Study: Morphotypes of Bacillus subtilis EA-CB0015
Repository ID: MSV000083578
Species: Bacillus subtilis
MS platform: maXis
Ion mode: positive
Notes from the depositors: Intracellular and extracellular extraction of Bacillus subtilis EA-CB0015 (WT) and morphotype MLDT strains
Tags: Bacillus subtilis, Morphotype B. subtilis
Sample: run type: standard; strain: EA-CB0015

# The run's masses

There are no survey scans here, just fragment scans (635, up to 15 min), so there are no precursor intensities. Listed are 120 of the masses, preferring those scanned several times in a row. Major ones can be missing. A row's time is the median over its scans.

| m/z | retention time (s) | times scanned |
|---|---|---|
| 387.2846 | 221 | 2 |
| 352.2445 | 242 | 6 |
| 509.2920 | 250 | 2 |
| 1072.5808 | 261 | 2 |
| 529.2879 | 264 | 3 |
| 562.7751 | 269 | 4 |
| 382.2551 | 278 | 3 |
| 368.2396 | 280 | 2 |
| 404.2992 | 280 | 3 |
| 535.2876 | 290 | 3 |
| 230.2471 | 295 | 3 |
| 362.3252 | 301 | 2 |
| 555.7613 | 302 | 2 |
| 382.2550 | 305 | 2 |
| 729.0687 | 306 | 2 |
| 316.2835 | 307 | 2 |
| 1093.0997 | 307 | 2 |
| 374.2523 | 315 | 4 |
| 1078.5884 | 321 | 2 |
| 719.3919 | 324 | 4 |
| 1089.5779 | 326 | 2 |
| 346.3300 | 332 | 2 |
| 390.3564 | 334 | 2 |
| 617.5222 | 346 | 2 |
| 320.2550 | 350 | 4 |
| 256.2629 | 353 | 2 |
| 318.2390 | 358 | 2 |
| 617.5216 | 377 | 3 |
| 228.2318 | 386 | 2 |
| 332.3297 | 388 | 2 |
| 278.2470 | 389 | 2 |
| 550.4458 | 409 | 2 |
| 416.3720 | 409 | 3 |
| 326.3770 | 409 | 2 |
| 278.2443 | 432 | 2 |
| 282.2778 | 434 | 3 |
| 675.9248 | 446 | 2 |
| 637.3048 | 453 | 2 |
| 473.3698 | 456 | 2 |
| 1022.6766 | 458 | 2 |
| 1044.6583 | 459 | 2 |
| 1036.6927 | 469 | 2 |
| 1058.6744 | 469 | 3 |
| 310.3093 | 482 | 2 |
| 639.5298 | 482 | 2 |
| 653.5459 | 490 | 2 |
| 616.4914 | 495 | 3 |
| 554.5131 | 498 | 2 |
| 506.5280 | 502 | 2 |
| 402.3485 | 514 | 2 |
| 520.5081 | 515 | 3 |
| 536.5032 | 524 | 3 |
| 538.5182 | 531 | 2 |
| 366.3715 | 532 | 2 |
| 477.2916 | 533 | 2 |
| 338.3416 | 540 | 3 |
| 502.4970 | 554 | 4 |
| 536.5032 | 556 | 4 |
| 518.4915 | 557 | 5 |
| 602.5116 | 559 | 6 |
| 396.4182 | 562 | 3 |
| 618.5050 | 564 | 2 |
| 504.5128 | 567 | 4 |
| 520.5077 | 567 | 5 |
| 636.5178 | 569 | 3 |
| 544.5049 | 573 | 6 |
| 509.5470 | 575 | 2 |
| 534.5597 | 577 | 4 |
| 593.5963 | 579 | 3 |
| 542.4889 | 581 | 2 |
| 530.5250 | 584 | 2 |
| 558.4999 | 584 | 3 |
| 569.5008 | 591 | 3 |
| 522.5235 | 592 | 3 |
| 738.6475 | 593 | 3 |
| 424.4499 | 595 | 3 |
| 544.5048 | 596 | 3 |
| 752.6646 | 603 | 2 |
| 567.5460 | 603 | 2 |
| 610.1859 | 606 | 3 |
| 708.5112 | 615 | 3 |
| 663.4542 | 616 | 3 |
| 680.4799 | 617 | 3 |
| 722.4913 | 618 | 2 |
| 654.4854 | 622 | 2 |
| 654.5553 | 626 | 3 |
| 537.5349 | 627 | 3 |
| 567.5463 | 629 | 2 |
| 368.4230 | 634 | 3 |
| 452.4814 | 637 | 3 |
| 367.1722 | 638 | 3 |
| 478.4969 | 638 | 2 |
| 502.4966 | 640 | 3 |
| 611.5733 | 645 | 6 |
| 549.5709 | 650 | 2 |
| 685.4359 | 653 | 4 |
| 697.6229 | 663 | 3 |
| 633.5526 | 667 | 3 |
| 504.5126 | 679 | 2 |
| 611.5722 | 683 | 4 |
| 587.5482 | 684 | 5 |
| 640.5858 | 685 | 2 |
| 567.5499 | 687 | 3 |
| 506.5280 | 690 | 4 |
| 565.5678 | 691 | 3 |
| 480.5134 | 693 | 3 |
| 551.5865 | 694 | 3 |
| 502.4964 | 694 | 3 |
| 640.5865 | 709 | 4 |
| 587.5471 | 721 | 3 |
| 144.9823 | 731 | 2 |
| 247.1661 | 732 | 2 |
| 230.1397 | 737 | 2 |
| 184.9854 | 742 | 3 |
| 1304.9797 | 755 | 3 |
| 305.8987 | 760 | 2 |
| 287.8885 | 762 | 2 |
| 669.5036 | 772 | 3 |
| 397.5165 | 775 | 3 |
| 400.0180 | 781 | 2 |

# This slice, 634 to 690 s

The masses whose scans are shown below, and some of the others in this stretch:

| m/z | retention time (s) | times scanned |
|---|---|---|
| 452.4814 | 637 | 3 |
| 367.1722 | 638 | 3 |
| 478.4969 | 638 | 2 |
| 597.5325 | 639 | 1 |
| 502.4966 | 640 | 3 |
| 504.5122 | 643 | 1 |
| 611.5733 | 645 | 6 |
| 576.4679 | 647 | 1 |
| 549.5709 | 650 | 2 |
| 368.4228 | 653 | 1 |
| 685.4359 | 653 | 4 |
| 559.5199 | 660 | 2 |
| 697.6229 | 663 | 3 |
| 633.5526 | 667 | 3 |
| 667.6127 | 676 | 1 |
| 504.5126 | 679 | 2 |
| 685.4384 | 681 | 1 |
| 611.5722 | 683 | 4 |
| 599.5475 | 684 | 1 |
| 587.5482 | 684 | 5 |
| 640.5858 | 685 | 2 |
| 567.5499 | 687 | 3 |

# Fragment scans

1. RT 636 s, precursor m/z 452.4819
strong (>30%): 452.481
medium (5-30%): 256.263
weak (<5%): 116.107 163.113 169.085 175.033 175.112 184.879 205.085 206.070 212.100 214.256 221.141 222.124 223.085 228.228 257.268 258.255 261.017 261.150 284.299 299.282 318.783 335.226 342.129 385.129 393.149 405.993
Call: Tentatively N-tetradecylhexadecanamide, CCCCCCCCCCCCCCCC(=O)NCCCCCCCCCCCCCC or a related isomer (C30H61NO, [M+H]+).

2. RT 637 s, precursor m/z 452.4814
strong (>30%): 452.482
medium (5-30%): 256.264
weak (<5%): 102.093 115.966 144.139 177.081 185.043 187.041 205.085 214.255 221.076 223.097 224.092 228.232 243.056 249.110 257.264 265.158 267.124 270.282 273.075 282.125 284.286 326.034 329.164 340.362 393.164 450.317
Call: Likely N-tetradecylhexadecanamide, CCCCCCCCCCCCCCCC(=O)NCCCCCCCCCCCCCC or a close isomer (C30H61NO, [M+H]+). Estimated probability 0.70. Class: Fatty Acyls.
Annotated peaks:
m/z 144.139 C8H18NO+
m/z 214.255 C14H32N+
m/z 228.232 C14H30NO+
m/z 256.264 C16H34NO+ (C14H28 lost)
m/z 270.282 C17H36NO+ (C13H26 lost)
m/z 452.482 C30H62NO+ (precursor)

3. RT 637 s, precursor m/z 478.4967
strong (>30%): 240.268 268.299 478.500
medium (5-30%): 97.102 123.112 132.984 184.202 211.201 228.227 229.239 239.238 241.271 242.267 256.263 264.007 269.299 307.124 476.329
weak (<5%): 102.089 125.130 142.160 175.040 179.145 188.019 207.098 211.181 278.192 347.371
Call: Ion formula probably C32H64NO+. Estimated probability 0.53.
Annotated peaks:
m/z 97.102 C7H13+
m/z 142.160 C9H20N+
m/z 179.145 C12H19O+
m/z 239.238 C16H31O+
m/z 240.268 C16H34N+
m/z 256.263 C16H34NO+
m/z 268.299 C18H38N+
m/z 347.371 C25H47+ (C7H17NO lost)
m/z 478.500 C32H64NO+ (precursor)
Ranked candidates for C32H63NO [M+H]+:
N-[(Z)-octadec-9-enyl]tetradecanamide, CCCCCCCCC=CCCCCCCCCNC(=O)CCCCCCCCCCCCC (0.16)
N-[(Z)-hexadec-9-enyl]hexadecanamide, CCCCCCC=CCCCCCCCCNC(=O)CCCCCCCCCCCCCCC (0.06)
other (0.78)

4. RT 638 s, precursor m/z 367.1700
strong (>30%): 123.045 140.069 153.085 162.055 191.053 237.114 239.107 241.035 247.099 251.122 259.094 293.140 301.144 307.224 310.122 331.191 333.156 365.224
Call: Ion formula probably C17H28NaO7+. This spectrum alone may not be enough to confirm it. Much of the strong signal is not assigned to this ion.

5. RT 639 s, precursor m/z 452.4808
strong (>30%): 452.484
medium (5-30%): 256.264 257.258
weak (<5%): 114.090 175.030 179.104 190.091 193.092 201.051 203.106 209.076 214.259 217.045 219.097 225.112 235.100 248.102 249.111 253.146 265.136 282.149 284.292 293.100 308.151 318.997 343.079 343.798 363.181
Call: Likely formula C30H61NO ([M+H]+, ion C30H62NO+). Estimated probability 0.74.
Annotated peaks:
m/z 256.264 C16H34NO+ (C14H28 lost)
m/z 452.484 C30H62NO+ (precursor)
Ranked candidates for C30H61NO [M+H]+:
N-tetradecylhexadecanamide, CCCCCCCCCCCCCCCC(=O)NCCCCCCCCCCCCCC (0.45)
N,N-di(tetradecyl)acetamide, CCCCCCCCCCCCCCN(CCCCCCCCCCCCCC)C(C)=O (0.04)
other (0.51)

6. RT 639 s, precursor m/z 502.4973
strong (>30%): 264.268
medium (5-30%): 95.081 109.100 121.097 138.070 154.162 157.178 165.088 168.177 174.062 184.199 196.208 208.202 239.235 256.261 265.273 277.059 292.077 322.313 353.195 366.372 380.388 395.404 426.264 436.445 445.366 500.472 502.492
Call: Ion formula probably C34H64NO+. Estimated probability 0.57.
Annotated peaks:
m/z 196.208 C13H26N+
m/z 264.268 C18H34N+
m/z 322.313 C21H40NO+ (C13H24 lost)
m/z 366.372 C24H48NO+ (C10H16 lost)
m/z 380.388 C25H50NO+ (C9H14 lost)

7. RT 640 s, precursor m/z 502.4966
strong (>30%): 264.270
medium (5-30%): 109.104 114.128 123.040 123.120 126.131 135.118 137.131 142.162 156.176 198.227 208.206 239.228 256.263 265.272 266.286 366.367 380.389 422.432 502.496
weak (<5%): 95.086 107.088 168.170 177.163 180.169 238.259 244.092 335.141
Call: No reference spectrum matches. Candidate ion formulas, none certain: C34H64NO+, score 0.44. By mass alone: 156.176 C10H22N+, 135.118 C10H15+, 114.128 C7H16N+.

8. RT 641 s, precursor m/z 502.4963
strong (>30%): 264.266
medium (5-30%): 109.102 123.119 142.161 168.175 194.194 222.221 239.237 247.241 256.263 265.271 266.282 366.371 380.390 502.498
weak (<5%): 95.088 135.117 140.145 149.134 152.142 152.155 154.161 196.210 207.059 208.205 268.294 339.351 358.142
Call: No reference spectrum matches. No confident formula. By mass alone: 168.175 C11H22N+, 142.161 C9H20N+, 109.102 C8H13+.

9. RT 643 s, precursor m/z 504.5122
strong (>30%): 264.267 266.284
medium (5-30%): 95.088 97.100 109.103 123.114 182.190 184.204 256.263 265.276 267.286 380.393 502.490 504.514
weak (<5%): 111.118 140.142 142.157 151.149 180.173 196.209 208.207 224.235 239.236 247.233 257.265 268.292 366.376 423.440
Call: Likely formula C34H65NO ([M+H]+, ion C34H66NO+). Estimated probability 0.73.
Annotated peaks:
m/z 109.103 C8H13+
m/z 182.190 C12H24N+
m/z 256.263 C16H34NO+
m/z 264.267 C18H34N+
m/z 266.284 C18H36N+
m/z 366.376 C24H48NO+ (C10H18 lost)
m/z 380.393 C25H50NO+ (C9H16 lost)
m/z 504.514 C34H66NO+ (precursor)
Ranked candidates:
N-[(9Z,12Z)-octadeca-9,12-dienyl]hexadecanamide, CCCCCC=CCC=CCCCCCCCCNC(=O)CCCCCCCCCCCCCCC as [M+H]+ (0.16)
N-[(E,2S,3R)-3-hydroxyoctadec-4-en-2-yl]hexadecanamide, CCCCCCCCCCCCCC=CC(O)C(C)NC(=O)CCCCCCCCCCCCCCC as [M+H-H2O]+ (0.09)
other (0.75)

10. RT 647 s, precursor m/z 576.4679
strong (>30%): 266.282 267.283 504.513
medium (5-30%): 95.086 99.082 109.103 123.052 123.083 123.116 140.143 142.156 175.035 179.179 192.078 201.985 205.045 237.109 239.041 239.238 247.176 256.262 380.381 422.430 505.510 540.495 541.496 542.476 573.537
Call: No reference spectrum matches. No confident formula. Losses from the precursor: HCl to 540.495. By mass alone: 140.143 C9H18N+, 109.103 C8H13+, 95.086 C7H11+.

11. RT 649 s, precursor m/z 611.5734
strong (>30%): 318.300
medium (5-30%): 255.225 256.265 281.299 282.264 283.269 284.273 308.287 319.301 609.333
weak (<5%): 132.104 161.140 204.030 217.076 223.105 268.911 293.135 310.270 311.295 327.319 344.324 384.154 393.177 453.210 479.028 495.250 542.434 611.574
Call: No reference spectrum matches. Candidate ion formulas, none certain: C37H75N2O4+, score 0.15.

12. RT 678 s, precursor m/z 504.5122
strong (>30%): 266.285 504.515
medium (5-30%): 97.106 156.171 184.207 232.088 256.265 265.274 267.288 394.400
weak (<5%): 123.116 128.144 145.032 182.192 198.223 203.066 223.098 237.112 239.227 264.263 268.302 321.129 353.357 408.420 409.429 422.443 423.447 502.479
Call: Ion formula probably C34H66NO+. Estimated probability 0.57.
Annotated peaks:
m/z 123.116 C9H15+
m/z 182.192 C12H24N+
m/z 184.207 C12H26N+
m/z 198.223 C13H28N+
m/z 256.265 C16H34NO+
m/z 266.285 C18H36N+
m/z 408.420 C27H54NO+ (C7H12 lost)
m/z 504.515 C34H66NO+ (precursor)
Ranked candidates:
N-[(9Z,12Z)-octadeca-9,12-dienyl]hexadecanamide, CCCCCC=CCC=CCCCCCCCCNC(=O)CCCCCCCCCCCCCCC as [M+H]+ (0.37)
N-[(E,2S,3R)-3-hydroxyoctadec-4-en-2-yl]hexadecanamide, CCCCCCCCCCCCCC=CC(O)C(C)NC(=O)CCCCCCCCCCCCCCC as [M+H-H2O]+ (0.07)
other (0.56)

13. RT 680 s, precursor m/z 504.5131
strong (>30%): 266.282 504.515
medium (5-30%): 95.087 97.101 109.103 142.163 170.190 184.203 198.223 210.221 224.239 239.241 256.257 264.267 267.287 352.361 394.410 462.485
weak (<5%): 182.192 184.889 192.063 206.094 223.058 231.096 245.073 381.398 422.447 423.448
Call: Composition C34H66NO+; not identified further. A better scan would help confirm this.

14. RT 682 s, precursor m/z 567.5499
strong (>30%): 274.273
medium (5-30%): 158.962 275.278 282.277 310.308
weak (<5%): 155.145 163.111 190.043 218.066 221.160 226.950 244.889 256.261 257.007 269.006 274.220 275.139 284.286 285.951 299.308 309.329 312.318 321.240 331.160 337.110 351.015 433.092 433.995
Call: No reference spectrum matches. Candidate ion formulas, none certain: C35H71N2O3+, score 0.08.

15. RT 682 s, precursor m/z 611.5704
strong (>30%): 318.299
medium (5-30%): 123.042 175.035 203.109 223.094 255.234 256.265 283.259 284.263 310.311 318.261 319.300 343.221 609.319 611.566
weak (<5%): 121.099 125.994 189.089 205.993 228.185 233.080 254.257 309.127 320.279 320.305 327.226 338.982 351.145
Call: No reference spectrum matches. Candidate ion formulas, none certain: C37H75N2O4+, score 0.35.

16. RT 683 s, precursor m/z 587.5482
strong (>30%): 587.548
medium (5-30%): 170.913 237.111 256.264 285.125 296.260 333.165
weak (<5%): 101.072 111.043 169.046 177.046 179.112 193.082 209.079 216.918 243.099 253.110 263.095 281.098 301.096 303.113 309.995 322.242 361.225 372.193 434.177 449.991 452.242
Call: Ion formula probably C36H72N2NaO2+. Another ion of the same compound would help confirm this.

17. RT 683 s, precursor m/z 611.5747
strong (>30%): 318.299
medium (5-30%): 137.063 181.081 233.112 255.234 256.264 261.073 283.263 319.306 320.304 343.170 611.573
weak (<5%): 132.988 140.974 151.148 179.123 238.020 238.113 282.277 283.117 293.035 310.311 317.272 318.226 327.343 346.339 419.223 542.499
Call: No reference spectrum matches. Candidate ion formulas, none certain: C37H75N2O4+, score 0.10.

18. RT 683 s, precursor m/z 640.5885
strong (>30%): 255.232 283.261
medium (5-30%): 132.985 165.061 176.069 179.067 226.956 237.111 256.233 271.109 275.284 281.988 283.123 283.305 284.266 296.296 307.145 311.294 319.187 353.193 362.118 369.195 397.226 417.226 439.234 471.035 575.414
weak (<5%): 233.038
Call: Ion formula probably C39H78NO5+.

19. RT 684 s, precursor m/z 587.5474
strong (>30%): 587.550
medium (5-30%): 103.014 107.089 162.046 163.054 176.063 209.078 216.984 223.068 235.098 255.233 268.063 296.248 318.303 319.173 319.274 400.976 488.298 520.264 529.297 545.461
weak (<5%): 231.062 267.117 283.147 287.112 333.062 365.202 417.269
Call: Composition C36H72N2NaO2+; not identified further. Another ion of the same compound would help confirm this.

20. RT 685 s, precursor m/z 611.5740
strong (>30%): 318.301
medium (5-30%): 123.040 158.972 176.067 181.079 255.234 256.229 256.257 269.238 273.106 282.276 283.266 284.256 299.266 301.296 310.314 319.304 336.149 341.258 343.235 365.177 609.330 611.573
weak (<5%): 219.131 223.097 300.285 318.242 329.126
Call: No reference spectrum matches. Candidate ion formulas, none certain: C37H75N2O4+, score 0.10.

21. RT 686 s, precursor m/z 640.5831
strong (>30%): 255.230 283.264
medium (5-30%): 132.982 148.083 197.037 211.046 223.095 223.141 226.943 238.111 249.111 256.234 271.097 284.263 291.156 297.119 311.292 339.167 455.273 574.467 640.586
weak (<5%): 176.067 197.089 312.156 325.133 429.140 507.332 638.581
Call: Ion formula probably C39H78NO5+. A better scan would help confirm this. Estimated probability 0.83.
Annotated peaks:
m/z 283.264 C18H35O2+

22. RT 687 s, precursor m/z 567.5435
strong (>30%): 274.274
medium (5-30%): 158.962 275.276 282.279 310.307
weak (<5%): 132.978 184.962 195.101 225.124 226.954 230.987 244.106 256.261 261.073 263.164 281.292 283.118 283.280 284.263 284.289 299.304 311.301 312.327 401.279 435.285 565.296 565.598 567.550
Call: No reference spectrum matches. Candidate ion formulas, none certain: C35H71N2O3+, score 0.27.

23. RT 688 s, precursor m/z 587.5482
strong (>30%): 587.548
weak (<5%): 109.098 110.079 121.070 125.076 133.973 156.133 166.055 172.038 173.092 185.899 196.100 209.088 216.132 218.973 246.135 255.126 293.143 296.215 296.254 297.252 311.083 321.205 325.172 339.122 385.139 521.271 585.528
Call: Ion formula probably C36H72N2NaO2+. Another ion of the same compound would help confirm this.

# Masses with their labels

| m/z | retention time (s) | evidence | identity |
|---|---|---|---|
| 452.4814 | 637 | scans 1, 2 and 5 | likely N-tetradecylhexadecanamide or an isomer, C30H61NO [M+H]+, usually a lab contaminant |
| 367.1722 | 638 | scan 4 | tentatively C17H28NaO7+ (the spectrum may be mixed) |
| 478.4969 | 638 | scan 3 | tentatively C32H64NO+ |
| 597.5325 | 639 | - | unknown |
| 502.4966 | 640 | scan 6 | tentatively C34H64NO+ |
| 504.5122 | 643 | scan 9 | probably C34H65NO [M+H]+ |
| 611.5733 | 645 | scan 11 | unknown |
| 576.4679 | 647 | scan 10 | unknown |
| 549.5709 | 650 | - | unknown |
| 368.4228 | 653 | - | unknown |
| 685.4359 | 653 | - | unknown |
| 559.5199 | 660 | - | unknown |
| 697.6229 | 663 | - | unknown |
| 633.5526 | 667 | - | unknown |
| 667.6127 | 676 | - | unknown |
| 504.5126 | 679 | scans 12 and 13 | tentatively C34H66NO+ |
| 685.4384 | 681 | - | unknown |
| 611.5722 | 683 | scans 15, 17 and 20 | unknown |
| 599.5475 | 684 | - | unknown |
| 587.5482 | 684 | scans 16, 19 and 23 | tentatively C36H72N2NaO2+ |
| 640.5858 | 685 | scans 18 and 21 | tentatively C39H78NO5+ |
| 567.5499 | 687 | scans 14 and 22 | unknown |